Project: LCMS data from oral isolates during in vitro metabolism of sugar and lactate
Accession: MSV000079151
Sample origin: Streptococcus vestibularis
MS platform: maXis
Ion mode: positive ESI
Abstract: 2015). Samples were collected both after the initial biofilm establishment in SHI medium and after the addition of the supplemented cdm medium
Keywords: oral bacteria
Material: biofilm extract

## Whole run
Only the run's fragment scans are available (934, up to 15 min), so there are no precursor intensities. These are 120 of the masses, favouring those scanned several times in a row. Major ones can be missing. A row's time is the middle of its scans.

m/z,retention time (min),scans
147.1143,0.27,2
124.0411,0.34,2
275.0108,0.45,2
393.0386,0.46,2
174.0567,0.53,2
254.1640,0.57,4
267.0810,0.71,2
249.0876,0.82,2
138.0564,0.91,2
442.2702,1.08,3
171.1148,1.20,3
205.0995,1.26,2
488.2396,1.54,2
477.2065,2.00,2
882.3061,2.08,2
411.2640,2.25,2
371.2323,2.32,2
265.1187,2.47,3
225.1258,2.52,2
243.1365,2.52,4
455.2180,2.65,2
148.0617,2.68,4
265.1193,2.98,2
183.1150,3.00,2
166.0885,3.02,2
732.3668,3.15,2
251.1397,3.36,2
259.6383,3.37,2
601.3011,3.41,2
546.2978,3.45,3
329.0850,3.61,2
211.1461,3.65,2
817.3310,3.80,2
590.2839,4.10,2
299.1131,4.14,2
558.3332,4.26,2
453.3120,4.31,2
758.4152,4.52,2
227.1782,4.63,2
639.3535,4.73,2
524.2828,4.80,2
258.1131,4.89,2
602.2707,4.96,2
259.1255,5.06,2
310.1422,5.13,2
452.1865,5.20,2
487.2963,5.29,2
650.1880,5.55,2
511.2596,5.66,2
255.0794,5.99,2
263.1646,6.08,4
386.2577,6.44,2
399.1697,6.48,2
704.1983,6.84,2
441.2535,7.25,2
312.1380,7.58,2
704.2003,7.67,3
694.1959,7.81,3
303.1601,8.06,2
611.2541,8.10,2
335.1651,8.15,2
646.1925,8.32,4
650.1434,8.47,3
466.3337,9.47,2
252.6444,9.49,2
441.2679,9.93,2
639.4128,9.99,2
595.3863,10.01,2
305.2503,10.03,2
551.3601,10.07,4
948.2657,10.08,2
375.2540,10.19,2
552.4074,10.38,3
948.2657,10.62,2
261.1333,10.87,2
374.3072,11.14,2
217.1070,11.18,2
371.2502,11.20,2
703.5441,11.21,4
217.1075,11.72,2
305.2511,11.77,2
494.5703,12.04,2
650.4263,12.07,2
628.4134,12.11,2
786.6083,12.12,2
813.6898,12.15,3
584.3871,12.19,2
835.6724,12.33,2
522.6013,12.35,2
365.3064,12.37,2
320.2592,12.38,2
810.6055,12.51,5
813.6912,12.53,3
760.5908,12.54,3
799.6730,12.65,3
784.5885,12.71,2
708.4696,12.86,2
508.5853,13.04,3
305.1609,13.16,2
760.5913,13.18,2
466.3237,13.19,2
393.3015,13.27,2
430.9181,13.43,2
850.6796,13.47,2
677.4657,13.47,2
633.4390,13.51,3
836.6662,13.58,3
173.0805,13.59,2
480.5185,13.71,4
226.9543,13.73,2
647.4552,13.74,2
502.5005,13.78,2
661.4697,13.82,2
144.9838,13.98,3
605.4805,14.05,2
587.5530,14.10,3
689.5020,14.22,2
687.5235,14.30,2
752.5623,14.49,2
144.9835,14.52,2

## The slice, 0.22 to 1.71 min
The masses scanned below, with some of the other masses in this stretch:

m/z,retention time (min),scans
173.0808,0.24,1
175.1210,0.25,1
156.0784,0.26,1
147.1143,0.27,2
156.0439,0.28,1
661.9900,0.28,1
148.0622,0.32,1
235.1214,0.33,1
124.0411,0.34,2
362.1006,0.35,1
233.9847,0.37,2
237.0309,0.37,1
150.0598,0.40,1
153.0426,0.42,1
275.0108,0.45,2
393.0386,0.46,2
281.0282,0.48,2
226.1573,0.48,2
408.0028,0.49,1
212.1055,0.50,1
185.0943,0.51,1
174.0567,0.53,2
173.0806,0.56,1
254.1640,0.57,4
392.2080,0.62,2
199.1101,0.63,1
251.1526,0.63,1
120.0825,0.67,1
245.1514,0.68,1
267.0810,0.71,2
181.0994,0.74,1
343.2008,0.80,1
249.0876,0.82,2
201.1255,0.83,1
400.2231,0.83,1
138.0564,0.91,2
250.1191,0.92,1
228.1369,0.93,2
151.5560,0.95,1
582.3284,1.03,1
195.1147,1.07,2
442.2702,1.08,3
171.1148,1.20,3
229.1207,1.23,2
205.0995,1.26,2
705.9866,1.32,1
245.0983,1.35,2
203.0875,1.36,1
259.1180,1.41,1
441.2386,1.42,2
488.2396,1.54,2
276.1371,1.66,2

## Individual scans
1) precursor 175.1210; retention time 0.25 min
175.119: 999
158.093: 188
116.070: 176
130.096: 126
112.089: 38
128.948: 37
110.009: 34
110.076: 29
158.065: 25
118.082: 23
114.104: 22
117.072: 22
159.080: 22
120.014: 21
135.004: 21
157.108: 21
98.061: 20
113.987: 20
Likely Arginine, NC(N)=NCCCC(N)C(=O)O (C6H14N4O2, [M+H]+). This scan alone may not settle the call.
Annotated peaks:
98.061 C5H8NO+ loss of CH7N3O
114.104 C5H12N3+ loss of CH3NO2
116.070 C5H10NO2+ loss of CH5N3
130.096 C5H12N3O+ loss of CH3NO
157.108 C6H13N4O+ loss of H2O
158.093 C6H12N3O2+ loss of NH3
175.119 C6H15N4O2+ (precursor)
Possible structures for C6H14N4O2 [M+H]+ (probability):
Arginine, NC(N)=NCCCC(N)C(=O)O, p=77%
other, p=23%

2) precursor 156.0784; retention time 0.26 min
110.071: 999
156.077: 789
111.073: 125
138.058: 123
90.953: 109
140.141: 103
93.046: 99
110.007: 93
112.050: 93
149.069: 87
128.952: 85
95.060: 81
[M+H]+ of C6H9N3O2; best candidate, uncertain: histidine, NC(Cc1c[nH]cn1)C(=O)O.
Annotated peaks:
93.046 C5H5N2+ loss of CH5NO2
95.060 C5H7N2+ loss of CH3NO2
110.071 C5H8N3+ loss of CH2O2
112.050 C4H6N3O+ loss of C2H4O
156.077 C6H10N3O2+ (precursor)
Possible structures for C6H9N3O2 [M+H]+ (probability):
histidine, NC(Cc1c[nH]cn1)C(=O)O, p=56%
other, p=44%

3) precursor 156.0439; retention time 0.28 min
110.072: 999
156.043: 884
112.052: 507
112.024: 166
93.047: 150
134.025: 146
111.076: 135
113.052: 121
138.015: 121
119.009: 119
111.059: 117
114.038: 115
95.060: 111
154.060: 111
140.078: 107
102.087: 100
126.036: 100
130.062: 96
Losses from the precursor: CO2 to 112.052. Formula: undetermined. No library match.

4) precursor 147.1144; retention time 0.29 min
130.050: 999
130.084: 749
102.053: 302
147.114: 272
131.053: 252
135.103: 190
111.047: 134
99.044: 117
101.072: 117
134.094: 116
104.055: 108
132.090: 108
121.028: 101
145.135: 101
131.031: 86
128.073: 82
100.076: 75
Ion formula probably C6H15N2O2+. This scan alone may not settle the call. Some main peaks are unassigned, so the spectrum may be mixed.

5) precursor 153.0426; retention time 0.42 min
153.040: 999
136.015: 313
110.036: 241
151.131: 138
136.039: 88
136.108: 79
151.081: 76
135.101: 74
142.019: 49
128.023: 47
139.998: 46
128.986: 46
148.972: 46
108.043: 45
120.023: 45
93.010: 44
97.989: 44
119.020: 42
Ion C5H5N4O2+, likely [M+H]+ of C5H4N4O2; structure open.

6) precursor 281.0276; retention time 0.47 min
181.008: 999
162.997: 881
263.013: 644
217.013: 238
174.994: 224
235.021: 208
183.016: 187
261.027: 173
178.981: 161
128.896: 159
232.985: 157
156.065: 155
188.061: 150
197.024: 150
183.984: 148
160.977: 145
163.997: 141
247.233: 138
Losses from the precursor: H2O to 263.013, CH2O2 to 235.021. Formula: undetermined. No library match.

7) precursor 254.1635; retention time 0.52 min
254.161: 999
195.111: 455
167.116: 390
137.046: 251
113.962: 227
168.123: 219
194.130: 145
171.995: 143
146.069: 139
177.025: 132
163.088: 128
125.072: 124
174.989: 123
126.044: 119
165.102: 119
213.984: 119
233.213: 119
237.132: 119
The ion is C11H20N5O2+. This scan alone may not settle the call.

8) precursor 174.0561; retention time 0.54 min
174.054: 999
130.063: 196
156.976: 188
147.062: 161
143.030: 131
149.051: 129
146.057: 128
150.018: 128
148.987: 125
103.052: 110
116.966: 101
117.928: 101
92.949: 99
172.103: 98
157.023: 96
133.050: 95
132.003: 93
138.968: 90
Ion formula probably C10H8NO2+.

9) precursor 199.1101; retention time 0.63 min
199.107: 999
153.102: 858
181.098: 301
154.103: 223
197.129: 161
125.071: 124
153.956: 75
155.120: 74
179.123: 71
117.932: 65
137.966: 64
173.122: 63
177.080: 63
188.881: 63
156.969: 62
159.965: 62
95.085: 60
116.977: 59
Ion C9H15N2O3+, likely [M+H]+ of C9H14N2O3; structure open. This scan alone may not settle the call.
Annotated peaks:
95.085 C7H11+ loss of C2H4N2O3
125.071 C6H9N2O+ loss of C3H6O2
153.102 C8H13N2O+ loss of CH2O2
181.098 C9H13N2O2+ loss of H2O
199.107 C9H15N2O3+ (precursor)

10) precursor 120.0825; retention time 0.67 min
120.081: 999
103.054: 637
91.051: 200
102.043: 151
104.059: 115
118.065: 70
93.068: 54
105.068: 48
The ion is C8H10N+.
Annotated peaks:
93.068 C7H9+ loss of HCN
103.054 C8H7+ loss of NH3
120.081 C8H10N+ (precursor)

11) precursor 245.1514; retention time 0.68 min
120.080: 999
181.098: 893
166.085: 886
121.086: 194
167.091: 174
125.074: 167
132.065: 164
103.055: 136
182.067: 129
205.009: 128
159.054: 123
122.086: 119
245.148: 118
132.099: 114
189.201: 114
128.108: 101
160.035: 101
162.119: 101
Fragments with one fitting formula: 132.065 C5H10NO3+, 128.108 C7H14NO+. Tentative formulas, best first: C11H21N2O4+ 0.28. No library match.

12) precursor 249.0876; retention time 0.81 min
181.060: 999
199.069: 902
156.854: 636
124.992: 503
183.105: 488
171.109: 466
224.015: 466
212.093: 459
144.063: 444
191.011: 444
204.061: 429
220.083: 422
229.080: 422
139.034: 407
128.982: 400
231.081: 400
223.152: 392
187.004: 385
Ion formula probably C10H14N2NaO4+. This ion alone may not settle the call.

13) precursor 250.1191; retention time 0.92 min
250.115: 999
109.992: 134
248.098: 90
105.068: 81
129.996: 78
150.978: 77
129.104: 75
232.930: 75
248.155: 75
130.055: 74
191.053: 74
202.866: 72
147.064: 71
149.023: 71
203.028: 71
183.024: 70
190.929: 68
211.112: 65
Ion formula probably C10H17N3NaO3+. This ion alone may not settle the call.

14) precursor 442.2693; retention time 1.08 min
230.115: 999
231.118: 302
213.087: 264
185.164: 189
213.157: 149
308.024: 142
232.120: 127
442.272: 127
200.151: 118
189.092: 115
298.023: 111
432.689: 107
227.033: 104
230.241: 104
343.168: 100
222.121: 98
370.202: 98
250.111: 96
Ion C20H36N5O6+, likely [M+H]+ of C20H35N5O6; structure open. This scan alone may not settle the call.
Annotated peaks:
185.164 C10H21N2O+
189.092 C12H13O2+
200.151 C8H18N5O+
213.087 C9H13N2O4+
Possible structures for C20H35N5O6 [M+H]+ (probability):
CCC(C)C(N)C(=O)NC(C(=O)N1CCCC1C(=O)NC(CC(N)=O)C(=O)O)C(C)C (in silico), p=8%
CC(C)CC(N)C(=O)NC(C(=O)N1CCCC1C(=O)NC(CC(N)=O)C(=O)O)C(C)C (in silico), p=6%
other, p=86%

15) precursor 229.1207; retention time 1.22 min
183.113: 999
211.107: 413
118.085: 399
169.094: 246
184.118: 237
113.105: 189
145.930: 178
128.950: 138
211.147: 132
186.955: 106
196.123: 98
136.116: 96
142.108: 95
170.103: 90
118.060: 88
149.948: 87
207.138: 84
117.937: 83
[M+H]+ of C10H16N2O4; a weak lead is Pyroglutamylvaline, CC(C)C(NC(=O)C1CCC(=O)N1)C(=O)O or something close to it.
Annotated peaks:
118.085 C5H12NO2+ loss of C5H5NO2
183.113 C9H15N2O2+ loss of CH2O2
211.107 C10H15N2O3+ loss of H2O
Possible structures for C10H16N2O4 [M+H]+ (probability):
Pyroglutamylvaline, CC(C)C(NC(=O)C1CCC(=O)N1)C(=O)O, p=43%
other, p=57%

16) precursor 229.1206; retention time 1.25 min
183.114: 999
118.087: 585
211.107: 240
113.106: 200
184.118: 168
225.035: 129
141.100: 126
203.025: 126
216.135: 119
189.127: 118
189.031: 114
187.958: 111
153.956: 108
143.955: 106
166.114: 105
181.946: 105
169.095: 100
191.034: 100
[M+H]+ of C10H16N2O4; a weak lead is Pyroglutamylvaline, CC(C)C(NC(=O)C1CCC(=O)N1)C(=O)O or something close to it.
Annotated peaks:
113.106 C6H13N2+ loss of C4H4O4
118.087 C5H12NO2+ loss of C5H5NO2
141.100 C7H13N2O+ loss of C3H4O3
183.114 C9H15N2O2+ loss of CH2O2
211.107 C10H15N2O3+ loss of H2O
Possible structures for C10H16N2O4 [M+H]+ (probability):
Pyroglutamylvaline, CC(C)C(NC(=O)C1CCC(=O)N1)C(=O)O, p=43%
other, p=57%

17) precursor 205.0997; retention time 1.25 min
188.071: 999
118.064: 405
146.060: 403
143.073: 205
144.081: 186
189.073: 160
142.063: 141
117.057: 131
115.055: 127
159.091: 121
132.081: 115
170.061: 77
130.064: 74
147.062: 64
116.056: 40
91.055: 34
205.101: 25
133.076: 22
Likely Tryptophan, NC(Cc1c[nH]c2ccccc12)C(=O)O (C11H12N2O2, [M+H]+). This scan alone may not settle the call.
Annotated peaks:
115.055 C9H7+ loss of C2H6N2O2
118.064 C8H8N+ loss of C3H5NO2
130.064 C9H8N+ indolylmethyl (quinolinium)
132.081 C9H10N+ loss of C2H3NO2
142.063 C10H8N+ loss of CH5NO2
144.081 C10H10N+ loss of CH3NO2
146.060 C9H8NO+ loss of C2H5NO
159.091 C10H11N2+ tryptophan immonium
170.061 C11H8NO+ loss of H2O + NH3
188.071 C11H10NO2+ loss of NH3
Possible structures for C11H12N2O2 [M+H]+ (probability):
Tryptophan, NC(Cc1c[nH]c2ccccc12)C(=O)O, p=71%
other, p=29%

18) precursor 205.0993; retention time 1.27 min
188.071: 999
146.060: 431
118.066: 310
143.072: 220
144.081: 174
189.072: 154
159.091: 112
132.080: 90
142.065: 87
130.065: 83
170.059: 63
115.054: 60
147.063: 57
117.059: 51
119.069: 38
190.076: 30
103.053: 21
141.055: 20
[M+H]+ of C11H12N2O2; best candidate, uncertain: Tryptophan, NC(Cc1c[nH]c2ccccc12)C(=O)O. This scan alone may not settle the call.
Annotated peaks:
115.054 C9H7+ loss of C2H6N2O2
118.066 C8H8N+ loss of C3H5NO2
130.065 C9H8N+ loss of C2H5NO2
132.080 C9H10N+ loss of C2H3NO2
142.065 C10H8N+ loss of CH5NO2
144.081 C10H10N+ loss of CH3NO2
146.060 C9H8NO+ loss of C2H5NO
159.091 C10H11N2+ loss of CH2O2
170.059 C11H8NO+ loss of H2O + NH3
188.071 C11H10NO2+ loss of NH3
Possible structures for C11H12N2O2 [M+H]+ (probability):
Tryptophan, NC(Cc1c[nH]c2ccccc12)C(=O)O, p=69%
other, p=31%

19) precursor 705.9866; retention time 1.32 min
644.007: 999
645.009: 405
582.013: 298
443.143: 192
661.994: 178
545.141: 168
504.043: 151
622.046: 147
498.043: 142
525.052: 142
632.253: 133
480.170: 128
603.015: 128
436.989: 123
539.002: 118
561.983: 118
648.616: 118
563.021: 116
Losses from the precursor: CO2 to 661.994. Formula: undetermined. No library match.

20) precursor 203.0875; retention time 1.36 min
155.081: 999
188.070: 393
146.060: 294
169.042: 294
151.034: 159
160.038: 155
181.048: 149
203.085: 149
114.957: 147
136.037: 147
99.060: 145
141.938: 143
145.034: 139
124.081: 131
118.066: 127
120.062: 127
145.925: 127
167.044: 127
The ion is C8H15N2O2S+. This scan alone may not settle the call. Some main peaks are unassigned, so the spectrum may be mixed.

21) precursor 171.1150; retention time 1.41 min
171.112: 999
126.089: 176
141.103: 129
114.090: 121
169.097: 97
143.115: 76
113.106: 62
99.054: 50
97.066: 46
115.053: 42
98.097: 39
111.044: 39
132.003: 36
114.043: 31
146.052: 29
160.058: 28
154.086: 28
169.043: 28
The ion is C8H15N2O2+. This scan alone may not settle the call.

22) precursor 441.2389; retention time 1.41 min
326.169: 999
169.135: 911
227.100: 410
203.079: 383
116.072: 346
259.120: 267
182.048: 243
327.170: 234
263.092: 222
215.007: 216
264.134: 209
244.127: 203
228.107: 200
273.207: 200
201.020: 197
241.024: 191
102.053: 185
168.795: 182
Ion C20H33N4O7+, likely [M+H]+ of C20H32N4O7; structure open. This scan alone may not settle the call.
Annotated peaks:
116.072 C5H10NO2+
169.135 C9H17N2O+
228.107 C7H18NO7+
244.127 C10H18N3O4+ loss of C10H15NO3
263.092 C14H15O5+ loss of C6H18N4O2
264.134 C13H18N3O3+ loss of C7H15NO4
326.169 C15H24N3O5+ loss of C5H9NO2
Possible structures for C20H32N4O7 [M+H]+ (probability):
CC(C)C(NC(=O)C1CCCN1)C(=O)NC(CCC(=O)O)C(=O)N1CCCC1C(=O)O (in silico), p=12%
other, p=88%

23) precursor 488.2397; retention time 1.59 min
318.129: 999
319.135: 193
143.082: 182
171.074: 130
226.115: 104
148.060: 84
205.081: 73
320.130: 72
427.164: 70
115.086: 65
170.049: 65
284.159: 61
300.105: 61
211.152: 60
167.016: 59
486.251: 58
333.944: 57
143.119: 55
[M+H]+ of C24H33N5O4S; a weak lead is Cc1ncsc1-c1ccc(CNC(=O)C2CC(O)CN2C(=O)C(NC(=O)CN)C(C)(C)C)cc1 or something close to it. This scan alone may not settle the call.
Annotated peaks:
115.086 C5H11N2O+
143.082 C6H11N2O2+
143.119 C7H15N2O+
148.060 C5H10NO4+
167.016 C8H7O2S+
205.081 C11H13N2S+
284.159 C13H22N3O4+
427.164 C23H27N2O4S+ loss of CH7N3

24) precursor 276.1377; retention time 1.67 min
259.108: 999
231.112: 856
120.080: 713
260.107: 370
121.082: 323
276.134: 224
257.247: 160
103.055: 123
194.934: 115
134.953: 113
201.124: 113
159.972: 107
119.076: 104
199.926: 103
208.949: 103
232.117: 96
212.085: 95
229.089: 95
[M+H]+ of C14H17N3O3; a weak lead is Cyclo(S-Phe-S-Gln), NC(=O)CCC1NC(=O)C(Cc2ccccc2)NC1=O or something close to it. This scan alone may not settle the call.
Annotated peaks:
103.055 C8H7+ loss of C6H11N3O3
120.080 C8H10N+ loss of C6H8N2O3
231.112 C13H15N2O2+ loss of CH3NO
259.108 C14H15N2O3+ loss of NH3
276.134 C14H18N3O3+ (precursor)

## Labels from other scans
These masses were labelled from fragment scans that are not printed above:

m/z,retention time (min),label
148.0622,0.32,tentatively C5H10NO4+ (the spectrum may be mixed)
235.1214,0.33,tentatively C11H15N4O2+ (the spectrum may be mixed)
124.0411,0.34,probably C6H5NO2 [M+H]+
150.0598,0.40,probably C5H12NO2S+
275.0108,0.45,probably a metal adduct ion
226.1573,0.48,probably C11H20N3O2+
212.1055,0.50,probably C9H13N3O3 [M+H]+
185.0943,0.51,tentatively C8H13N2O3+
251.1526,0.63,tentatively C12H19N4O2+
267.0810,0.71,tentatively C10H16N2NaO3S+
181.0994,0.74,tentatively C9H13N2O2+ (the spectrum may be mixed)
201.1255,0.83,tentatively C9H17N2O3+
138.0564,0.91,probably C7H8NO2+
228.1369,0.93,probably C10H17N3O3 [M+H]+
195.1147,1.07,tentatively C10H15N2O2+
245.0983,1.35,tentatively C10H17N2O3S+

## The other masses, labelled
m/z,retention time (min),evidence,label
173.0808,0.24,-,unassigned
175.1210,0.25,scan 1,"likely Arginine, C6H14N4O2 [M+H]+"
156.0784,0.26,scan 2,"tentatively histidine, C6H9N3O2 [M+H]+"
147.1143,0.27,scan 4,tentatively C6H15N2O2+ (the spectrum may be mixed)
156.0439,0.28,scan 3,unassigned
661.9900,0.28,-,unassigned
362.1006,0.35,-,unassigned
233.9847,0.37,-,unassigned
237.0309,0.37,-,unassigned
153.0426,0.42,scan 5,probably C5H4N4O2 [M+H]+
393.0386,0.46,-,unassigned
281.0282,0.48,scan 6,unassigned
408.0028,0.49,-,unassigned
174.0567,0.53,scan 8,tentatively C10H8NO2+
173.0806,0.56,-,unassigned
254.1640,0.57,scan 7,probably C11H20N5O2+
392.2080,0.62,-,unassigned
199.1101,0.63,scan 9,probably C9H14N2O3 [M+H]+
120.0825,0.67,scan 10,C8H10N+
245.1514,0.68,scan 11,unassigned
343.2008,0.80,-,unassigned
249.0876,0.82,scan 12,tentatively C10H14N2NaO4+
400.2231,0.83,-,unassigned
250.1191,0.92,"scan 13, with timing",probably [M+Na]+ of the molecule that gives 228.1369 (C10H17N3O3)
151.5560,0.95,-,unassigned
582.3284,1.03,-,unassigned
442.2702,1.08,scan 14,probably C20H35N5O6 [M+H]+
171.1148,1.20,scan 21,probably C8H15N2O2+
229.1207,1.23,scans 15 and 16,"tentatively Pyroglutamylvaline or an isomer, C10H16N2O4 [M+H]+"
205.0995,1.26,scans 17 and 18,"likely Tryptophan, C11H12N2O2 [M+H]+"
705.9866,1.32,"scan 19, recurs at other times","unassigned (perhaps background, or a peak's tail)"
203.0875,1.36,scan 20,probably C8H15N2O2S+ (the spectrum may be mixed)
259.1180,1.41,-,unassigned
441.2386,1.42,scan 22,probably C20H32N4O7 [M+H]+
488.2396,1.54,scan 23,"tentatively Cc1ncsc1-c1ccc(CNC(=O)C2CC(O)CN2C(=O)C(NC(=O)CN)C(C)(C)C)cc1 or an isomer, C24H33N5O4S [M+H]+"
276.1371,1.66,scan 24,"tentatively Cyclo(S-Phe-S-Gln) or an isomer, C14H17N3O3 [M+H]+"

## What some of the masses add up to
- At 0.93 min, 2 masses probably come from one molecule, C10H17N3O3: 228.1369 [M+H]+ and 250.1191 [M+Na]+.